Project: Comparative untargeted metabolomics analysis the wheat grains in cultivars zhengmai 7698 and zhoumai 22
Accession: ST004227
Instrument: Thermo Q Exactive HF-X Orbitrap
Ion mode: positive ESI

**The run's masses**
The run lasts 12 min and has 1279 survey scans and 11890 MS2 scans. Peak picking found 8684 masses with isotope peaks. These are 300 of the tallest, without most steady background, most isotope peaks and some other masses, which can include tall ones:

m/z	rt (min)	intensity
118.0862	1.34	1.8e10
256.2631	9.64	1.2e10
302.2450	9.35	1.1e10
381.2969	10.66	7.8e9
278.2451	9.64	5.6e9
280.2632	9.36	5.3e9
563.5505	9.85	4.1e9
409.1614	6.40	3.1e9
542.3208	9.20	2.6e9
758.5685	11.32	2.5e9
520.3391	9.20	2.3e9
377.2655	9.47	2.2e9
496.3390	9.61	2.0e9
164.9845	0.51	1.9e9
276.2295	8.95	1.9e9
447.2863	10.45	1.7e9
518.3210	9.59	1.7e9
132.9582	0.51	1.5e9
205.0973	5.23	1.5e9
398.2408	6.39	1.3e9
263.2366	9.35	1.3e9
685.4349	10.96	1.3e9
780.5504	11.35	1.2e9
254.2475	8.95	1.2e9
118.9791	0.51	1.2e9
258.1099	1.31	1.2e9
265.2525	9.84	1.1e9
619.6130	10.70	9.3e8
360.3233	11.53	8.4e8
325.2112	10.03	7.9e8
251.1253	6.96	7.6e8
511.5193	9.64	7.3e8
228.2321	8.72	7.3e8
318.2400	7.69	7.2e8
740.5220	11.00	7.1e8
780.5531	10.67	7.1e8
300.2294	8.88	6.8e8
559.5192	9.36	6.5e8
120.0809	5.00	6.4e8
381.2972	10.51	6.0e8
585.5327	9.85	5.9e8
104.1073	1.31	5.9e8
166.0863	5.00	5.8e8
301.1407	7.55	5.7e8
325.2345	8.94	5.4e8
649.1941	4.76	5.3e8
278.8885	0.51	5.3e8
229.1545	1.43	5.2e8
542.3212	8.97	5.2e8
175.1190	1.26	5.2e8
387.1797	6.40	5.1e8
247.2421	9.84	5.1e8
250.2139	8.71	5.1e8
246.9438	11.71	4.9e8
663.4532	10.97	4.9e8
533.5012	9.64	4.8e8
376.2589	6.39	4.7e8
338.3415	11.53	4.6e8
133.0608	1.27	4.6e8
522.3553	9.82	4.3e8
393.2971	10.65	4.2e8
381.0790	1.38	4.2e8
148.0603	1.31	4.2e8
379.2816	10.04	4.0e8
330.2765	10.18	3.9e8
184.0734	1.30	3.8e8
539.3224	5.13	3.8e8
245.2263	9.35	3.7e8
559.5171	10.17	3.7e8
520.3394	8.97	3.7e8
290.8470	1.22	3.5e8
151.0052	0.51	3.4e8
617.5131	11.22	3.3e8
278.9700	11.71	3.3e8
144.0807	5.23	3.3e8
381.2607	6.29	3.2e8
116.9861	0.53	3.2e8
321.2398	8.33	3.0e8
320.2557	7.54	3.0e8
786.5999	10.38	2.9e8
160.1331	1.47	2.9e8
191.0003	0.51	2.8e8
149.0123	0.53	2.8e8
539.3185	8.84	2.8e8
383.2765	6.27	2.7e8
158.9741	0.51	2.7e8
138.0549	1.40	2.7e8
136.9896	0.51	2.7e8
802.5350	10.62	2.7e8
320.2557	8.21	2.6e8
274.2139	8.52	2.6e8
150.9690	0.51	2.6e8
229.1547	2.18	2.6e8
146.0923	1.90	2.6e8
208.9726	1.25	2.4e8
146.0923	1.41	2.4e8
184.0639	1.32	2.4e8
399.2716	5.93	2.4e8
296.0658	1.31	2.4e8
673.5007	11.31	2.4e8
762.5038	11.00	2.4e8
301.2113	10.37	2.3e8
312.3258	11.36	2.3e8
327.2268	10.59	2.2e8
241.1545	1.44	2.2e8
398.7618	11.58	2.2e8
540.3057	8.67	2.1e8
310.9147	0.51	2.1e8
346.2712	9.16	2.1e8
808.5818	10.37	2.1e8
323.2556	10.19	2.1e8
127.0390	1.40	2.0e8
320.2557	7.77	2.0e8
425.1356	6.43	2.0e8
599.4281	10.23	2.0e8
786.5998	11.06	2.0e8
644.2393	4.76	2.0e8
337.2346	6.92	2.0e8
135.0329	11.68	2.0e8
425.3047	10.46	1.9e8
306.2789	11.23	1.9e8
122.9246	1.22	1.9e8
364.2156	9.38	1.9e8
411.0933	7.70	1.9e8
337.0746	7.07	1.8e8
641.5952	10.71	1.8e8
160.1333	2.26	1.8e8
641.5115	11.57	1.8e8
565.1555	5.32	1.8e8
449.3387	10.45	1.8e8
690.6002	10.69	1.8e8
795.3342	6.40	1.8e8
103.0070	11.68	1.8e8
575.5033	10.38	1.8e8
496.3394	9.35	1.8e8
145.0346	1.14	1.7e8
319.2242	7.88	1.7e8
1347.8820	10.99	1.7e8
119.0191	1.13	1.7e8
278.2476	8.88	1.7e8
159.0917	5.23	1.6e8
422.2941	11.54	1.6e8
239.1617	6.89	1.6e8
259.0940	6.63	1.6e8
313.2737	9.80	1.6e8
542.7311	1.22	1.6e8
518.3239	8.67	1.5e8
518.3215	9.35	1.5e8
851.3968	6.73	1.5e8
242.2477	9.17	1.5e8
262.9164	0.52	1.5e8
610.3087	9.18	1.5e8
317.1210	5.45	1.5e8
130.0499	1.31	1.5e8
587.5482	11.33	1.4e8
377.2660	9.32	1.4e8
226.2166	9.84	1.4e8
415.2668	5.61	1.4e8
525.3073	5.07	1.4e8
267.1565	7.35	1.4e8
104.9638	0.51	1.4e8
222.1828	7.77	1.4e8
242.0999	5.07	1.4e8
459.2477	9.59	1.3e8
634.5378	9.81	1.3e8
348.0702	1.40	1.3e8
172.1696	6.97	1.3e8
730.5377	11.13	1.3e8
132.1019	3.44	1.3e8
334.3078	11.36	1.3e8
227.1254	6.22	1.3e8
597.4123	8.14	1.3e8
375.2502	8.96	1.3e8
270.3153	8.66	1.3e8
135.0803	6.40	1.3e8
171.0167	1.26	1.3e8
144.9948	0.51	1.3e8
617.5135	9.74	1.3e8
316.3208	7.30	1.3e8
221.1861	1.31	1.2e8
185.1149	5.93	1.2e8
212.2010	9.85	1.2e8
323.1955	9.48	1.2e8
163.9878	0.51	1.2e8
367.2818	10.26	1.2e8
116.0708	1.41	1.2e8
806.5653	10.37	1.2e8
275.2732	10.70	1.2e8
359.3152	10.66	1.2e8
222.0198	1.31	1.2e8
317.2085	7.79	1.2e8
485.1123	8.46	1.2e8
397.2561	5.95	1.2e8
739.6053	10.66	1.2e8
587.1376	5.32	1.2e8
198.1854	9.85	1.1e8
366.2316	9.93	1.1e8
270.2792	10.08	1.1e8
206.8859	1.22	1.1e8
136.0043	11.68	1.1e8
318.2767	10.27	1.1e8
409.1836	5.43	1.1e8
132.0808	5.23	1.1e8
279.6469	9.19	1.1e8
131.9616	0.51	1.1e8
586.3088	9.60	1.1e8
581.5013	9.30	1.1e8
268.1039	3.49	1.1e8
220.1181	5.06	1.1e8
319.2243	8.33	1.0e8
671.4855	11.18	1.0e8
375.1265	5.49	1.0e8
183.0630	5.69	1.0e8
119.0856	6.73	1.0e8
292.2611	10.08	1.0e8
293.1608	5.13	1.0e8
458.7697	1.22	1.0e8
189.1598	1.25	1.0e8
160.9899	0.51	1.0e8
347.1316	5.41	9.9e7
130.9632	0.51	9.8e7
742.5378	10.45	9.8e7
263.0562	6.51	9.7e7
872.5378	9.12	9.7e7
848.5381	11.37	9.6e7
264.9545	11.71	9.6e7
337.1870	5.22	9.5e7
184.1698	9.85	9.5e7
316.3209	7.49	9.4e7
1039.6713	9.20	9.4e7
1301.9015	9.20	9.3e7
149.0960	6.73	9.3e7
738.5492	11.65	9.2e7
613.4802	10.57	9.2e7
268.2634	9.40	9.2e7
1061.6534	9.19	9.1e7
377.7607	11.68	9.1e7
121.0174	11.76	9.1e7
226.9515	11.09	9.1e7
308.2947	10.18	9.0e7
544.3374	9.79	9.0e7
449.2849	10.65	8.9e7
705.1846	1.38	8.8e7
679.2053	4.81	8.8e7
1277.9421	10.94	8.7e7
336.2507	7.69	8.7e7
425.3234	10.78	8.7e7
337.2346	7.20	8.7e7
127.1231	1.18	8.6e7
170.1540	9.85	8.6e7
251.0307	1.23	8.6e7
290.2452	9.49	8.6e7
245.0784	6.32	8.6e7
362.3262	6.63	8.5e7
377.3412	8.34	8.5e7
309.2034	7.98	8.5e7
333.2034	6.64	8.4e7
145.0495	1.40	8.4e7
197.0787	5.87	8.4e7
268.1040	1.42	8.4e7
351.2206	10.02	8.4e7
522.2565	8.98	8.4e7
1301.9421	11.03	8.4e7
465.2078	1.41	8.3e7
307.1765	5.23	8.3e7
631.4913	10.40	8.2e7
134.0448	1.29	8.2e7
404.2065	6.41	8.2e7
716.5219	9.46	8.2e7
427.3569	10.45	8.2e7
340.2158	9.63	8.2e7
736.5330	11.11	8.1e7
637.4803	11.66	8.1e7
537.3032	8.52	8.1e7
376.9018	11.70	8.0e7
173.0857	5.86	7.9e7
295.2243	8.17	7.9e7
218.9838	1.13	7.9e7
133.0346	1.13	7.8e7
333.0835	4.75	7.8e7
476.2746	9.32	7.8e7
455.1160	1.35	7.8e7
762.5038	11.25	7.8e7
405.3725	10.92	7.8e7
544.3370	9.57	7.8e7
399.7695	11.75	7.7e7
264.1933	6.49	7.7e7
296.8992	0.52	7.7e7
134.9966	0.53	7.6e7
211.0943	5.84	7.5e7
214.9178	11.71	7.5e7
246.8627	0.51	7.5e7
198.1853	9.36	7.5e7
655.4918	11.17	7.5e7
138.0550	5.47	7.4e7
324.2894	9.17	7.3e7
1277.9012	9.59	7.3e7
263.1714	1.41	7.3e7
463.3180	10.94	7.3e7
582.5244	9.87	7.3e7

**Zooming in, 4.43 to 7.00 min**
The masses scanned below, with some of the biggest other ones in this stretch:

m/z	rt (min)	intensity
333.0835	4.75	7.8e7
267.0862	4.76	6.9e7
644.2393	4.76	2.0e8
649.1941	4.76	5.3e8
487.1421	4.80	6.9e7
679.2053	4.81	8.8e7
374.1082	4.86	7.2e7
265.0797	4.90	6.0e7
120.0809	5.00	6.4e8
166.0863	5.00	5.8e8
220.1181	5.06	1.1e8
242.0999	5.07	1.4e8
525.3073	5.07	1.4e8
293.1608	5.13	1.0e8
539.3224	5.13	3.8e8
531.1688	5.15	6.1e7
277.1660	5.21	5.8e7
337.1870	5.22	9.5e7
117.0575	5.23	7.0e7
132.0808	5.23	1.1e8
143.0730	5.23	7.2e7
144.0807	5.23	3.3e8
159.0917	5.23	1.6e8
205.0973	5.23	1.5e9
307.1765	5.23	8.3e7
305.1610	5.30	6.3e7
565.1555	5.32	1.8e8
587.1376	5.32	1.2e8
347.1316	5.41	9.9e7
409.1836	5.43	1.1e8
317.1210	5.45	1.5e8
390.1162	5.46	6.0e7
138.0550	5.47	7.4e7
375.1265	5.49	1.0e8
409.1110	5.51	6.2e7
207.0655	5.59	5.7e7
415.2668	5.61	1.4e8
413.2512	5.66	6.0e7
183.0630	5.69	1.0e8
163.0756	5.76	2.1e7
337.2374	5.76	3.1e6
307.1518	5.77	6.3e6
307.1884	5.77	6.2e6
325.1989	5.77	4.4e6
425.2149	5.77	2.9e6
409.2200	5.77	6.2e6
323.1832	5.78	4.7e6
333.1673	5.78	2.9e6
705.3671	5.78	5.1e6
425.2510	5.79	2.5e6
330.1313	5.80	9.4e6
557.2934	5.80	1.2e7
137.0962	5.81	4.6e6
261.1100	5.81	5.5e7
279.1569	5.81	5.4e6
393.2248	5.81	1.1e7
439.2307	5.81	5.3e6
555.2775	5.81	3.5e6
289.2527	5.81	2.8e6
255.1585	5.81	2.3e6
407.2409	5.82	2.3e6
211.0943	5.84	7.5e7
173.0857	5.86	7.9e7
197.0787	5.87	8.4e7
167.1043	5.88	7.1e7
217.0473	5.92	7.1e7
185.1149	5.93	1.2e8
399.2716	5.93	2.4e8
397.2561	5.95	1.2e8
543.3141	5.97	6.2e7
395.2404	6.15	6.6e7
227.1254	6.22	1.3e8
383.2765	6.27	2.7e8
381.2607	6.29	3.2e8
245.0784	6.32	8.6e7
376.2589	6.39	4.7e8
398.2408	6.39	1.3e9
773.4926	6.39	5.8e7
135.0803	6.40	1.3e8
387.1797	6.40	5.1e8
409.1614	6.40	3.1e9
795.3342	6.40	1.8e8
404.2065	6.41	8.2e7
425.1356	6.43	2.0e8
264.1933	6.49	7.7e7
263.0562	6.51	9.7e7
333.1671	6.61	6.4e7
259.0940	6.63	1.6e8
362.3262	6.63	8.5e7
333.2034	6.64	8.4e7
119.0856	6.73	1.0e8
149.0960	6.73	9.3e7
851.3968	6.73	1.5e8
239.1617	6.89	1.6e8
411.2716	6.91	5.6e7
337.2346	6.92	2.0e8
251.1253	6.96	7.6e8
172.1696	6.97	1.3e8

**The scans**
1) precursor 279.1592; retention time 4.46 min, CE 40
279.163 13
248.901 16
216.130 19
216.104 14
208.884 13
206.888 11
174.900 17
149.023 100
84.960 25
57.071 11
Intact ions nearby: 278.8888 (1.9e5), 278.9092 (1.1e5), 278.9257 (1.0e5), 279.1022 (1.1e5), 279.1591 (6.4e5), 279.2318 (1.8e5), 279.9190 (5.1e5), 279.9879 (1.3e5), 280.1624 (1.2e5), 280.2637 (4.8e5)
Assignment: Ion formula C16H23O4+; adduct and structure open. The spectrum may be mixed.

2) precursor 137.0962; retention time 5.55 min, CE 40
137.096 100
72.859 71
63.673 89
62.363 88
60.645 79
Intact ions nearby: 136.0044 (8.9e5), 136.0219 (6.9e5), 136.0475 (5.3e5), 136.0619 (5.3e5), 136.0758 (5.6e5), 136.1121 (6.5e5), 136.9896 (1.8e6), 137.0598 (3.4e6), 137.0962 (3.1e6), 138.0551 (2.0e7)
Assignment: Ion formula probably C9H13O+. May be an in-source fragment. Much of the strong signal is not assigned to this ion. The spectrum may be mixed.

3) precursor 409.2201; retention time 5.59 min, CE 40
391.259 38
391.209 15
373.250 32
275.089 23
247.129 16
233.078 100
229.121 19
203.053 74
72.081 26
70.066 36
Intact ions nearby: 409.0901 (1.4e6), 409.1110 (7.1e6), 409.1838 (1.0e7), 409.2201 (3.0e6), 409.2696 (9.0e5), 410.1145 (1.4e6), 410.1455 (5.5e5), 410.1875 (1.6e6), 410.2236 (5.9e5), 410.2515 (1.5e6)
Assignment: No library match. Formula: undetermined. Small ions: 72.081 C4H10N+, 70.066 C4H8N+. Often a marker: 70.066 (proline immonium); isomers are possible. The spectrum may be mixed.

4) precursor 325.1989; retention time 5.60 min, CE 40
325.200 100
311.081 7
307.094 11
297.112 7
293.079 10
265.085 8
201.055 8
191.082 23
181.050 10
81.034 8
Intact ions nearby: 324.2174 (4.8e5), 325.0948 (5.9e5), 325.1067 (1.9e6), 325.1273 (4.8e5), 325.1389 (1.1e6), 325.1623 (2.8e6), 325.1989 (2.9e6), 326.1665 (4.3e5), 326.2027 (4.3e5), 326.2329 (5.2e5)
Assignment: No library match. Formula: undetermined. Small ions: 81.034 C5H5O+. The spectrum may be mixed.

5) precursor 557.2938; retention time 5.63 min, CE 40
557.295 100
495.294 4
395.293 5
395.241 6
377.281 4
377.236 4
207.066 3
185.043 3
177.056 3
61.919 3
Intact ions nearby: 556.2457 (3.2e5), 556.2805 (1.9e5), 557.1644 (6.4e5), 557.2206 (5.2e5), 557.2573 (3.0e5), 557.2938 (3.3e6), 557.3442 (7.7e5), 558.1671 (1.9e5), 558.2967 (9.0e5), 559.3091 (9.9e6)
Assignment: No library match. Candidate ion formulas, none certain: C26H46N4O5PS+, score 0.17. Mass differences fit C6H10O5 to 395.241.

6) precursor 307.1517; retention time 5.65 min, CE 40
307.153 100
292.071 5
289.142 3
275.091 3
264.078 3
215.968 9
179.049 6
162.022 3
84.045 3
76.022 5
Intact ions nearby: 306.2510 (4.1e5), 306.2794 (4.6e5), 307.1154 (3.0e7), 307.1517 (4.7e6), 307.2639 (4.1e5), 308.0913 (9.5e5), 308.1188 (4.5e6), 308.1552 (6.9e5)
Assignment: Ion formula probably C15H24NaO5+. This scan alone may not settle the call. The spectrum may be mixed.

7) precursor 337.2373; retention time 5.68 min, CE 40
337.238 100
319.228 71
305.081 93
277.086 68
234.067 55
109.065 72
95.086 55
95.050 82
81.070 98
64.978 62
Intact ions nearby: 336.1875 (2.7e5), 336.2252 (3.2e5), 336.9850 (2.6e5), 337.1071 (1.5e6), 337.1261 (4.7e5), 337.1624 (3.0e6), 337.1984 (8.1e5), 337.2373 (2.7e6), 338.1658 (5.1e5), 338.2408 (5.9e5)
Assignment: Ion formula C20H33O4+; adduct and structure open.
Peaks: 337.238 C20H33O4+ (precursor) | 319.228 C20H31O3+ (loss of H2O) | 109.065 C7H9O+ | 95.086 C7H11+ | 95.050 C6H7O+ | 81.070 C6H9+

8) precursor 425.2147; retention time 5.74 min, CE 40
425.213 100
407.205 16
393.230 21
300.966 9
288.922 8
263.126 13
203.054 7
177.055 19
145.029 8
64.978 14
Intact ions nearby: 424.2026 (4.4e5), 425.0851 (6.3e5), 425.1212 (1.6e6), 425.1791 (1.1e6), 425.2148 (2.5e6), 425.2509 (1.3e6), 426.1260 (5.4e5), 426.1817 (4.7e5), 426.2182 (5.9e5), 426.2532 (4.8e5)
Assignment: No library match. Formula: undetermined. Mass differences fit H2O to 407.205. The spectrum may be mixed.

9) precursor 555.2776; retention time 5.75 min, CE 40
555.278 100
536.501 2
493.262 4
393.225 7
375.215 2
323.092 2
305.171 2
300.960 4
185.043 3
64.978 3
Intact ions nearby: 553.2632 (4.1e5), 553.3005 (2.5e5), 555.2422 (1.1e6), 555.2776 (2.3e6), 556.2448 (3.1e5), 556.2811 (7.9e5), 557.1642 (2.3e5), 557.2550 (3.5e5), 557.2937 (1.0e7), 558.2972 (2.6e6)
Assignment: Ion formula probably C26H44NaO11+.

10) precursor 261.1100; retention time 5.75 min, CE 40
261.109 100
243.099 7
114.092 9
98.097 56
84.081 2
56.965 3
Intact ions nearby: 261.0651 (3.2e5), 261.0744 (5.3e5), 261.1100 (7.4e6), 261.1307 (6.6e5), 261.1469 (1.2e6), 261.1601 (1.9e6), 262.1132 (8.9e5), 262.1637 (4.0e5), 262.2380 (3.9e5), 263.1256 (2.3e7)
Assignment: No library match. Formula: undetermined. Small ions: 114.092 C6H12NO+, 98.097 C6H12N+.

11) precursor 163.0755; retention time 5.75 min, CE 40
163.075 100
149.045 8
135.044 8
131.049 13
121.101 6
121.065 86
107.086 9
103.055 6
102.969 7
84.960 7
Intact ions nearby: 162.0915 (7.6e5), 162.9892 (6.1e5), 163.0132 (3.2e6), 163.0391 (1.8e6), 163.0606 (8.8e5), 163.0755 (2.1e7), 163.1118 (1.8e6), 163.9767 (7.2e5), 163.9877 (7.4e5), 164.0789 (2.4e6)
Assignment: Ion formula C10H11O2+; adduct and structure open.
Peaks: 163.075 C10H11O2+ (precursor) | 135.044 C8H7O2+ (loss of C2H4) | 131.049 C9H7O+ (loss of CH4O) | 121.065 C8H9O+ (loss of C2H2O) | 107.086 C8H11+ (loss of C2O2) | 103.055 C8H7+ (loss of C2H4O2)

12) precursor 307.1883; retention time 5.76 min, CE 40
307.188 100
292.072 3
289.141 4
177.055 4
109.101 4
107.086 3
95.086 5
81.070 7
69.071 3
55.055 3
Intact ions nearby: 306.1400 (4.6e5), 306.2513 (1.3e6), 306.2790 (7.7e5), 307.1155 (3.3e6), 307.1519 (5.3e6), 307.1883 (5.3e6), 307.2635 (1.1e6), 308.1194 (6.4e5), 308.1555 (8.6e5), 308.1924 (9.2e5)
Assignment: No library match. Formula: undetermined. Small ions: 109.101 C8H13+, 107.086 C8H11+, 95.086 C7H11+, 81.070 C6H9+, 69.071 C5H9+, 55.055 C4H7+. The spectrum may be mixed.

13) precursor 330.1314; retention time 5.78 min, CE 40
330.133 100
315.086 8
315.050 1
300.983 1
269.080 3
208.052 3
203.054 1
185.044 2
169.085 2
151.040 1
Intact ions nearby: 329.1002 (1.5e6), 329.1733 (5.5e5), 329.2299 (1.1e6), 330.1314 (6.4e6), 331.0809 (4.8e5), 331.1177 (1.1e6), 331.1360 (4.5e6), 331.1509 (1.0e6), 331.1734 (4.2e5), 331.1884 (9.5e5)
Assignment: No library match. Formula: undetermined.

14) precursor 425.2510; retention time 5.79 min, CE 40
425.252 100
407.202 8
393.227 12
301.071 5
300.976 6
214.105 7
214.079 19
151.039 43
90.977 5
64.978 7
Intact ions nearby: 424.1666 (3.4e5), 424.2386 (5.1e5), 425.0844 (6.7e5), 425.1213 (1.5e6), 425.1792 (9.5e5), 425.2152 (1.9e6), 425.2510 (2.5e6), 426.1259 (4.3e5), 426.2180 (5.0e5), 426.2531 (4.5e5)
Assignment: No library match. Formula: undetermined. The spectrum may be mixed.

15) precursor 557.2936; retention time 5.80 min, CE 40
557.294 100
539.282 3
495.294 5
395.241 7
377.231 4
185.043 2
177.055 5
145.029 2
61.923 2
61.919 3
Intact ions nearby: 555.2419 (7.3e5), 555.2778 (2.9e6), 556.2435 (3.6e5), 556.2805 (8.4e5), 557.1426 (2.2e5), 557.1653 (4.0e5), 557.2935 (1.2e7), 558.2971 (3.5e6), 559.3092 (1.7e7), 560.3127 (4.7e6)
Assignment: Likely formula C26H46O11 ([M+Na]+, ion C26H46NaO11+).
Peaks: 557.294 C26H46NaO11+ (precursor) | 539.282 C26H44NaO10+ (loss of H2O) | 495.294 C25H44NaO8+ (loss of CH2O3) | 395.241 C20H36NaO6+ | 377.231 C20H34NaO5+ | 185.043 C6H10NaO5+ | 177.055 C10H9O3+ | 145.029 C9H5O2+

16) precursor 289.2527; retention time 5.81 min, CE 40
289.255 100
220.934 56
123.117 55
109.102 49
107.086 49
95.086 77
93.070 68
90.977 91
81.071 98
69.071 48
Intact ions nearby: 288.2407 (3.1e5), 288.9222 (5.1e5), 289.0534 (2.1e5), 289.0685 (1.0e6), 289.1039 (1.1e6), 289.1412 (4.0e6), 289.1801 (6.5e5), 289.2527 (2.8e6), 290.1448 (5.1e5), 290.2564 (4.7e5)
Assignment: Ion formula C20H33O+; adduct and structure open. Likely class: Prenol lipids.
Peaks: 289.255 C20H33O+ (precursor) | 123.117 C9H15+ | 109.102 C8H13+ | 107.086 C8H11+ | 95.086 C7H11+ | 93.070 C7H9+ | 81.071 C6H9+ | 69.071 C5H9+

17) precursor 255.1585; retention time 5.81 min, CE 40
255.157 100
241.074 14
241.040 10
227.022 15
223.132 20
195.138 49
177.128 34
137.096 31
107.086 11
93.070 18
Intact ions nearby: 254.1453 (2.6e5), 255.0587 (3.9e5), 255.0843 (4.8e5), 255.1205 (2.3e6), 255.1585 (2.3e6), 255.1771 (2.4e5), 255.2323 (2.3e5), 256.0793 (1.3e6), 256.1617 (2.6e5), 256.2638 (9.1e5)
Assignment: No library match. Candidate ion formulas, none certain: C14H23O4+, score 0.86. The first would be C14H22O4 as [M+H]+. If C14H23O4+: peaks explained: 195.138 C12H19O2+, 177.128 C12H17O+, 137.096 C9H13O+, 107.086 C8H11+, 93.070 C7H9+. Mass differences fit CH4O to 223.132, C2H4O2 to 195.138. The spectrum may be mixed.

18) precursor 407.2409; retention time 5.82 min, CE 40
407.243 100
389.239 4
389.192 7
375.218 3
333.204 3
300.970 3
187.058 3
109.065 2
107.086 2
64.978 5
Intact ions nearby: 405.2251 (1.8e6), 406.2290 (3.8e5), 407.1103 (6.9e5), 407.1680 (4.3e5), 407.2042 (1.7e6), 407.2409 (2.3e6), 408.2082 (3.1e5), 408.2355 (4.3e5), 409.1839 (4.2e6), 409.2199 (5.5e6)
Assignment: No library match. Formula: undetermined. Small ions: 107.086 C8H11+. The spectrum may be mixed.

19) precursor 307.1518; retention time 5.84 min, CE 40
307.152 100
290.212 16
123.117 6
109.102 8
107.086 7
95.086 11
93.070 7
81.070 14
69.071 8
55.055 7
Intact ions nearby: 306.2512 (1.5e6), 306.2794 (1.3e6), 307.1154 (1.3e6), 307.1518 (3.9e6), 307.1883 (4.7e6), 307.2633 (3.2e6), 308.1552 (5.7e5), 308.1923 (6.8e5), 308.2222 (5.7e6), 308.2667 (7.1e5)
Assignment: Likely formula C15H24O5 ([M+Na]+, ion C15H24NaO5+). The spectrum may be mixed.
Peaks: 307.152 C15H24NaO5+ (precursor) | 123.117 C9H15+ | 109.102 C8H13+ | 107.086 C8H11+ | 95.086 C7H11+ | 93.070 C7H9+ | 81.070 C6H9+ | 69.071 C5H9+ | 55.055 C4H7+

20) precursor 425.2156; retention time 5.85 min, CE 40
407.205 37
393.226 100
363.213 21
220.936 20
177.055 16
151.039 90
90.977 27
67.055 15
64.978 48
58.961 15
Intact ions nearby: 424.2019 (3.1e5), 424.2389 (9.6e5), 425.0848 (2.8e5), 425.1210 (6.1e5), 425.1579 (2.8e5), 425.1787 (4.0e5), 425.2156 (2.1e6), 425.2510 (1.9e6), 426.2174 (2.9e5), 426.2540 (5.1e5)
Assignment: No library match. Formula: undetermined. Mass differences fit H2O to 407.205. Small ions: 67.055 C5H7+. The spectrum may be mixed.

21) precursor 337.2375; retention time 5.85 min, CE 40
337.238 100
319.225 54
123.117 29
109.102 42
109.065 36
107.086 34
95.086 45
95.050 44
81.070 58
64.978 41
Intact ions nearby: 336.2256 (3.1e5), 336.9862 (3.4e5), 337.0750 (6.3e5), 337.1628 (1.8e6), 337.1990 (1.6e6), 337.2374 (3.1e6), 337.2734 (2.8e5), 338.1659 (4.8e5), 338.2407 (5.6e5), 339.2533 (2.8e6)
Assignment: Likely formula C20H32O4 ([M+H]+, ion C20H33O4+). The spectrum may be mixed.
Peaks: 337.238 C20H33O4+ (precursor) | 123.117 C9H15+ | 109.102 C8H13+ | 109.065 C7H9O+ | 107.086 C8H11+ | 95.086 C7H11+ | 95.050 C6H7O+ | 81.070 C6H9+

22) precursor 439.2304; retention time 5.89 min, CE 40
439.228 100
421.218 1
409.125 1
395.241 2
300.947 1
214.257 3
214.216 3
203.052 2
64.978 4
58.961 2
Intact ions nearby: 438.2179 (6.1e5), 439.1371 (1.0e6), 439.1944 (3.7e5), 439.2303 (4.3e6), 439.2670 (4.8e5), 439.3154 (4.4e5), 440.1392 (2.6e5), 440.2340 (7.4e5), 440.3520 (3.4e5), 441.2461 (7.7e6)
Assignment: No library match. Formula: undetermined. Mass differences fit CO2 to 395.241.

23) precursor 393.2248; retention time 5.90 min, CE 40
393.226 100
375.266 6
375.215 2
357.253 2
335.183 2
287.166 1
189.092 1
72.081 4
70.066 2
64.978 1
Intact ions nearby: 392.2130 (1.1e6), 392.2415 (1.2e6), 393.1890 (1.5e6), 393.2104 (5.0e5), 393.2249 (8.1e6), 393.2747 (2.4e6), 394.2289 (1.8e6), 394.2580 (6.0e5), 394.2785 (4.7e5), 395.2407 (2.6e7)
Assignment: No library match. Formula: undetermined. Mass differences fit H2O to 375.215. Small ions: 72.081 C4H10N+, 70.066 C4H8N+. Often a marker: 70.066 (proline immonium); isomers are possible.

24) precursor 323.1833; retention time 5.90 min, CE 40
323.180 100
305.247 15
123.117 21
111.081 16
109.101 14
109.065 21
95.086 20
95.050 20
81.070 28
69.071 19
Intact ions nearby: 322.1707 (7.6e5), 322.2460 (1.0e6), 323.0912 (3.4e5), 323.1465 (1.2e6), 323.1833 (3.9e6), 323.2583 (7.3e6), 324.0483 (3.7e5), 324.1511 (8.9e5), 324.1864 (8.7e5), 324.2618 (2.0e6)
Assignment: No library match. Formula: undetermined. Small ions: 123.117 C9H15+, 111.081 C7H11O+, 109.101 C8H13+, 109.065 C7H9O+, 95.086 C7H11+, 95.050 C6H7O+, 81.070 C6H9+, 69.071 C5H9+. The spectrum may be mixed.

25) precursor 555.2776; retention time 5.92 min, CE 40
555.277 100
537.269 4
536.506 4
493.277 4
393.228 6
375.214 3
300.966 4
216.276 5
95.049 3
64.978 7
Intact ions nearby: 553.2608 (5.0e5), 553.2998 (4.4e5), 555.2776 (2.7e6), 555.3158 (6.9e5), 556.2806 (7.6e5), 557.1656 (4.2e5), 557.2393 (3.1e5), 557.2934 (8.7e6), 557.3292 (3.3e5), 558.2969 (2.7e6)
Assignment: Ion formula probably C26H44NaO11+.
Peaks: 555.277 C26H44NaO11+ (precursor) | 537.269 C26H42NaO10+ (loss of H2O) | 493.277 C25H42NaO8+ (loss of CH2O3) | 393.228 C22H33O6+ | 375.214 C20H32NaO5+ | 95.049 C6H7O+

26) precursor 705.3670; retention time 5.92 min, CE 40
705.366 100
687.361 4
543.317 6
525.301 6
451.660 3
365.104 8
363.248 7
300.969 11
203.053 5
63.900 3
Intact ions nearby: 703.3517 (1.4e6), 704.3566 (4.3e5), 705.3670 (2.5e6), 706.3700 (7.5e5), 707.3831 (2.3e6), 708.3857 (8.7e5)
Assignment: Ion formula probably C32H58NaO15+.
Peaks: 705.366 C32H58NaO15+ (precursor) | 687.361 C32H56NaO14+ (loss of H2O) | 365.104 C21H17O6+ | 203.053 C6H12NaO6+

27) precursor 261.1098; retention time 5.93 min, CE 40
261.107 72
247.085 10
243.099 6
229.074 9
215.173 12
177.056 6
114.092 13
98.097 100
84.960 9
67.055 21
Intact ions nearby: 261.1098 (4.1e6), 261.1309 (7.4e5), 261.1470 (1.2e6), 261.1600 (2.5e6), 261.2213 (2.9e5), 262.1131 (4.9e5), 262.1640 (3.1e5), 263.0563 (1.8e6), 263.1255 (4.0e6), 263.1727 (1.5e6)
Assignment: Ion formula probably C13H18NaO4+. This spectrum alone may not be enough to confirm it. The spectrum may be mixed.

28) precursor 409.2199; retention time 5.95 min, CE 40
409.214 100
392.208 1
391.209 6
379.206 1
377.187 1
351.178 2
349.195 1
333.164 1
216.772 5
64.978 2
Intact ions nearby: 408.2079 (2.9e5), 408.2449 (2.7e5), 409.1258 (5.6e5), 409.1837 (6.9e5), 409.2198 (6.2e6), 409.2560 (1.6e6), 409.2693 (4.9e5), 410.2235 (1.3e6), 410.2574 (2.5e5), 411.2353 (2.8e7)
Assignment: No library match. Formula: undetermined.

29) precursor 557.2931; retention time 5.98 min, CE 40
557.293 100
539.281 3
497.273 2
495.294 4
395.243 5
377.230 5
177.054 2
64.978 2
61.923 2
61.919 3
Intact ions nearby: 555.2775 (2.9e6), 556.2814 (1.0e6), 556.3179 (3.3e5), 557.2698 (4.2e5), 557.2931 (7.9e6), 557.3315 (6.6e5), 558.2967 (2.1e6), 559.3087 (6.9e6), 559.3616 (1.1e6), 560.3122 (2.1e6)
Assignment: Likely formula C26H46O11 ([M+Na]+, ion C26H46NaO11+).
Peaks: 557.293 C26H46NaO11+ (precursor) | 497.273 C24H42NaO9+ (loss of C2H4O2) | 495.294 C25H44NaO8+ (loss of CH2O3) | 377.230 C20H34NaO5+ | 177.054 C10H9O3+

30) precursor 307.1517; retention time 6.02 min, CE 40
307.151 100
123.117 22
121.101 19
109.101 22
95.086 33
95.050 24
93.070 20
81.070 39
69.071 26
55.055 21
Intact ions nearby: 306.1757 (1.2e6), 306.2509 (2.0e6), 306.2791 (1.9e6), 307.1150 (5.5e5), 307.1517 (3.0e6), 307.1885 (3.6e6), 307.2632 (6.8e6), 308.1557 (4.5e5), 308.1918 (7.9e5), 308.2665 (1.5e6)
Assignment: Likely formula C15H24O5 ([M+Na]+, ion C15H24NaO5+). The spectrum may be mixed.
Peaks: 307.151 C15H24NaO5+ (precursor) | 123.117 C9H15+ | 121.101 C9H13+ | 109.101 C8H13+ | 95.086 C7H11+ | 95.050 C6H7O+ | 93.070 C7H9+ | 81.070 C6H9+ | 69.071 C5H9+ | 55.055 C4H7+
Possible structures for C15H24O5 [M+Na]+ (probability): Dihydroartemisinin, CC1CCC2C(C)C(O)OC3OC4(C)CCC1C32OO4 (8%) | CC1CCC2C(C)C(O)OC3OCC4(C)CC1C32OO4 (3%) | something else (89%)

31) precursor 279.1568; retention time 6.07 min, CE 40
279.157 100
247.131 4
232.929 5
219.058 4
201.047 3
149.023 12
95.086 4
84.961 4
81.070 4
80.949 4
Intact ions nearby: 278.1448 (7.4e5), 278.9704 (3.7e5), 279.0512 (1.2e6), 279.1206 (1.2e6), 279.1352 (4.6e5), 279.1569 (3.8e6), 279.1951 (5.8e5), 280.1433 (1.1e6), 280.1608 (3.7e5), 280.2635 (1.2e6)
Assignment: Ion formula probably C14H24NaO4+. This spectrum alone may not be enough to confirm it. The spectrum may be mixed.

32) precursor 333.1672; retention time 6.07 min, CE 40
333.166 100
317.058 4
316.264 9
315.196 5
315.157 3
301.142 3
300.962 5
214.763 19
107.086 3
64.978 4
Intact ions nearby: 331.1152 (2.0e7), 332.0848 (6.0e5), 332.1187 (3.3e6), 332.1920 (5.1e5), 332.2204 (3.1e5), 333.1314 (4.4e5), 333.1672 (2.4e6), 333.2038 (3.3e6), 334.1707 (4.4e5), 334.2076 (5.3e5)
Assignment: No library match. Formula: undetermined. Small ions: 107.086 C8H11+. The spectrum may be mixed.

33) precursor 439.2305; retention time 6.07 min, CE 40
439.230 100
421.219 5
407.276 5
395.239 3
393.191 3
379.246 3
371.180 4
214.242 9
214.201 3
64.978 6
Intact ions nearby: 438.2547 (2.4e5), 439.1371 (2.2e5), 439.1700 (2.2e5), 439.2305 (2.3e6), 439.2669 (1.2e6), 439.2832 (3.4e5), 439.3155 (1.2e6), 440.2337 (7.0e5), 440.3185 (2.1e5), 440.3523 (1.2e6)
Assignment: Ion formula probably C21H36NaO8+. This scan alone may not settle the call. The spectrum may be mixed.

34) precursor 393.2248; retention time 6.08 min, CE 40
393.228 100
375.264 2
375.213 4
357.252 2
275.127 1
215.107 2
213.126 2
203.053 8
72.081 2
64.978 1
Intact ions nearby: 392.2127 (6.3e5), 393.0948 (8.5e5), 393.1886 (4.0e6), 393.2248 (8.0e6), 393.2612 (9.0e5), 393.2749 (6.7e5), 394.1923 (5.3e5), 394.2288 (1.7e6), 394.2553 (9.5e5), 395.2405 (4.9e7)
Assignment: Ion formula probably C20H34NaO6+.
Peaks: 393.228 C20H34NaO6+ (precursor) | 275.127 C14H20NaO4+ | 215.107 C14H15O2+ | 213.126 C13H18NaO+ | 203.053 C6H12NaO6+

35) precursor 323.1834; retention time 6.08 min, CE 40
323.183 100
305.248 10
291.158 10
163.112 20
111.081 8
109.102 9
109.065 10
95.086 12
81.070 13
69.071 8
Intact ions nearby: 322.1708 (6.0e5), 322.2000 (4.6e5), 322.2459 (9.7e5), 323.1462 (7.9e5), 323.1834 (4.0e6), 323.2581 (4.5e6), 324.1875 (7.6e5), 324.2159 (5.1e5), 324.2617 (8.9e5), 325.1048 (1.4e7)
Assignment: Ion formula probably C16H28NaO5+. This ion alone may not settle the call. The spectrum may be mixed.
Peaks: 323.183 C16H28NaO5+ (precursor) | 291.158 C15H24NaO4+ (loss of CH4O) | 163.112 C11H15O+ | 111.081 C7H11O+ | 109.102 C8H13+ | 109.065 C7H9O+ | 95.086 C7H11+ | 81.070 C6H9+ | 69.071 C5H9+

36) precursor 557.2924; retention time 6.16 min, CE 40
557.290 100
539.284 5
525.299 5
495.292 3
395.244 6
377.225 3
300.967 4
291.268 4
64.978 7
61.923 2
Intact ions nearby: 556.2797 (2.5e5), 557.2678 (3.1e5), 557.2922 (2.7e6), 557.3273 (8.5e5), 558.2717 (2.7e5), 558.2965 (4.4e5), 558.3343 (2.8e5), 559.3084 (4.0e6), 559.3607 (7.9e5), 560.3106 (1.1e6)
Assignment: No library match. Formula: undetermined. Mass differences fit H2O to 539.284.

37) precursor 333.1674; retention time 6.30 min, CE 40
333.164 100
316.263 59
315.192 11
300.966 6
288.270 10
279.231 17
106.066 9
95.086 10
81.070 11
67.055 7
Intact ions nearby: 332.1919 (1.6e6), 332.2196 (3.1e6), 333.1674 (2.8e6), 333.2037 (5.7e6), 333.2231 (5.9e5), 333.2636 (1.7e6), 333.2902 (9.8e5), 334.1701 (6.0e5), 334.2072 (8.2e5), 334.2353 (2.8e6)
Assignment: Likely formula C17H26O5 ([M+Na]+, ion C17H26NaO5+). The spectrum may be mixed.

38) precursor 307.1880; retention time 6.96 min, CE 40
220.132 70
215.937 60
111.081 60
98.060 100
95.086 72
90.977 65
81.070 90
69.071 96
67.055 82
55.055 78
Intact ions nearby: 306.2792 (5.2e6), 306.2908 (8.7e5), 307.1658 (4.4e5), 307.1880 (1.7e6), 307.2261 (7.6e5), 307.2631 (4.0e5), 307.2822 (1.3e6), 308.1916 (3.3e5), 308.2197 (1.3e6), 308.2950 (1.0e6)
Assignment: Ion formula probably C16H28NaO4+. The spectrum may be mixed.
Peaks: 111.081 C7H11O+ | 95.086 C7H11+ | 81.070 C6H9+ | 69.071 C5H9+ | 67.055 C5H7+ | 55.055 C4H7+

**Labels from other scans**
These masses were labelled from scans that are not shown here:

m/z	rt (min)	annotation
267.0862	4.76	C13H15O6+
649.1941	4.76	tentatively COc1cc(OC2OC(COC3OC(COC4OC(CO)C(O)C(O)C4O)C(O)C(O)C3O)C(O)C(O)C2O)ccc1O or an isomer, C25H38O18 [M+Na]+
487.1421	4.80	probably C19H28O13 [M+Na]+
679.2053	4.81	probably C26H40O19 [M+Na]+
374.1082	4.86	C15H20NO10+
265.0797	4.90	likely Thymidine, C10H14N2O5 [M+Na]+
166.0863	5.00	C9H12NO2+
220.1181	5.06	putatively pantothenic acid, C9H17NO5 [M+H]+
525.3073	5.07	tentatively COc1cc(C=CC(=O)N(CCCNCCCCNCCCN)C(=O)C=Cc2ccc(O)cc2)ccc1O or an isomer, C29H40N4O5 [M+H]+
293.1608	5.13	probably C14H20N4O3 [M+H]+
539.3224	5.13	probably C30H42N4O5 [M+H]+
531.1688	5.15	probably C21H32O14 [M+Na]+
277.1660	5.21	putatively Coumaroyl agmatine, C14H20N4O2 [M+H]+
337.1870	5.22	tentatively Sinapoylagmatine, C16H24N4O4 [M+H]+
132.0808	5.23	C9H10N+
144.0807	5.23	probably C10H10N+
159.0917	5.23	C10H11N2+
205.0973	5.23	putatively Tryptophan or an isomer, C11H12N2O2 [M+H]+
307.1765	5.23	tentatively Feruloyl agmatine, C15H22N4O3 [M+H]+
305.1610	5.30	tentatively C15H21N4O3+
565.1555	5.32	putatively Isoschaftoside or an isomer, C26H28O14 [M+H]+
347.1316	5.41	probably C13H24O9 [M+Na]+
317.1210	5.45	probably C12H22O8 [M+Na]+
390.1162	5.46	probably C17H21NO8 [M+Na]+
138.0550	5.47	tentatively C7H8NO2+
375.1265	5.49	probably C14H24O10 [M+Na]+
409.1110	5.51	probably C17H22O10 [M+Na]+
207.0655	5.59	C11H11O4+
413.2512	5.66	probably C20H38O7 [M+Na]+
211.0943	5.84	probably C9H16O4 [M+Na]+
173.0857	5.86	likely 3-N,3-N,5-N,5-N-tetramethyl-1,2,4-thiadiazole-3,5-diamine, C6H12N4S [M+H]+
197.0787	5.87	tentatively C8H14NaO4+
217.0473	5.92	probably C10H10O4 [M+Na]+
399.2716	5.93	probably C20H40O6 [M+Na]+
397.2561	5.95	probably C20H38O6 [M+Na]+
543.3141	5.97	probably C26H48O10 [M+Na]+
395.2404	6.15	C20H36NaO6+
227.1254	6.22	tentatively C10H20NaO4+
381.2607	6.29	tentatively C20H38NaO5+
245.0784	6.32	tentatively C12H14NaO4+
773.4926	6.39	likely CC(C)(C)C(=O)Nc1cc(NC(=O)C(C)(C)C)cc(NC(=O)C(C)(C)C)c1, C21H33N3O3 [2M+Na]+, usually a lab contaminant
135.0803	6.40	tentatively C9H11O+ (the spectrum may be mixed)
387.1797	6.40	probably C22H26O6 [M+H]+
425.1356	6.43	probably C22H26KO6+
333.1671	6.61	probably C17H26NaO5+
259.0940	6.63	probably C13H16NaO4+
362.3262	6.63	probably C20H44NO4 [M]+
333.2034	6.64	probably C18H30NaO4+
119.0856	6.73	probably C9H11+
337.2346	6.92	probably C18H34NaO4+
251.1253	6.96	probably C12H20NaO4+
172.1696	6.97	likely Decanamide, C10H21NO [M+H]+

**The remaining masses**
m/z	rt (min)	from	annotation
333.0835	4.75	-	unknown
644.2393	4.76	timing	probably [M+NH4]+ of the molecule that gives 649.1941 (C25H38O18)
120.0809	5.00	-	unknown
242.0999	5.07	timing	probably [M+Na]+ of the molecule that gives 220.1181 (putatively pantothenic acid)
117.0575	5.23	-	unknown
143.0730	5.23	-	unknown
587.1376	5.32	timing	probably [M+Na]+ of the molecule that gives 565.1555 (putatively Isoschaftoside or an isomer)
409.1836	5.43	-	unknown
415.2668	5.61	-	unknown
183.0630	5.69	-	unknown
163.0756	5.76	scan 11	C10H11O2+
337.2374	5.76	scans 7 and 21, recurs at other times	probably C20H32O4 [M+H]+ (the spectrum may be mixed) (perhaps background, or a peak's tail)
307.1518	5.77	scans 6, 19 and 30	probably C15H24O5 [M+Na]+ (the spectrum may be mixed)
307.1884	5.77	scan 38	tentatively C16H28NaO4+ (the spectrum may be mixed)
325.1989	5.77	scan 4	unknown
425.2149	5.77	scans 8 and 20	unknown
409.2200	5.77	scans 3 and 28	unknown
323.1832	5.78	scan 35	tentatively C16H28NaO5+ (the spectrum may be mixed)
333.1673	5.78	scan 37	probably C17H26O5 [M+Na]+ (the spectrum may be mixed)
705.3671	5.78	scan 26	tentatively C32H58NaO15+
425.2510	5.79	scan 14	unknown
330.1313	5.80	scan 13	unknown
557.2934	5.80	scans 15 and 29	probably C26H46O11 [M+Na]+
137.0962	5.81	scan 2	tentatively C9H13O+ (the spectrum may be mixed)
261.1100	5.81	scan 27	tentatively C13H18NaO4+ (the spectrum may be mixed)
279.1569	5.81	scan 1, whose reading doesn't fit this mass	unknown
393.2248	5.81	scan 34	tentatively C20H34NaO6+
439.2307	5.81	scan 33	tentatively C21H36NaO8+ (the spectrum may be mixed)
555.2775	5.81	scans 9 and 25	tentatively C26H44NaO11+
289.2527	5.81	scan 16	C20H33O+
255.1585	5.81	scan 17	unknown
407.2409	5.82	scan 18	unknown
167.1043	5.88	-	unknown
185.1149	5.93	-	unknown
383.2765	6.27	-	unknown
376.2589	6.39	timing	probably [M+H]+ of the molecule that gives 773.4926 (C21H33N3O3), usually a lab contaminant
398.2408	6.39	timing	probably [M+Na]+ of the molecule that gives 773.4926 (C21H33N3O3), usually a lab contaminant
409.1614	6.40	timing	probably [M+Na]+ of the molecule that gives 387.1797 (C22H26O6)
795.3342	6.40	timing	probably [2M+Na]+ of the molecule that gives 387.1797 (C22H26O6)
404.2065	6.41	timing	probably [M+NH4]+ of the molecule that gives 387.1797 (C22H26O6)
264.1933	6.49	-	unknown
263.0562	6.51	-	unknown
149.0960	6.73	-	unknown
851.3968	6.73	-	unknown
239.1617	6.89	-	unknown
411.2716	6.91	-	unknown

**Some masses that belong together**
- At 4.76 min, 2 masses probably come from one molecule, tentatively COc1cc(OC2OC(COC3OC(COC4OC(CO)C(O)C(O)C4O)C(O)C(O)C3O)C(O)C(O)C2O)ccc1O or an isomer (C25H38O18): 649.1941 [M+Na]+ and 644.2393 [M+NH4]+.
- At 5.06 min, 2 masses probably come from one molecule, putatively pantothenic acid (C9H17NO5): 220.1181 [M+H]+ and 242.0999 [M+Na]+.
- At 5.32 min, 2 masses probably come from one molecule, putatively Isoschaftoside or an isomer (C26H28O14): 565.1555 [M+H]+ and 587.1376 [M+Na]+.
- At 6.39 min, 3 masses probably come from one molecule, likely CC(C)(C)C(=O)Nc1cc(NC(=O)C(C)(C)C)cc(NC(=O)C(C)(C)C)c1 (C21H33N3O3), usually a lab contaminant: 773.4926 [2M+Na]+, 376.2589 [M+H]+ and 398.2408 [M+Na]+.
- At 6.40 min, 4 masses probably come from one molecule, C22H26O6: 387.1797 [M+H]+, 409.1614 [M+Na]+, 404.2065 [M+NH4]+ and 795.3342 [2M+Na]+.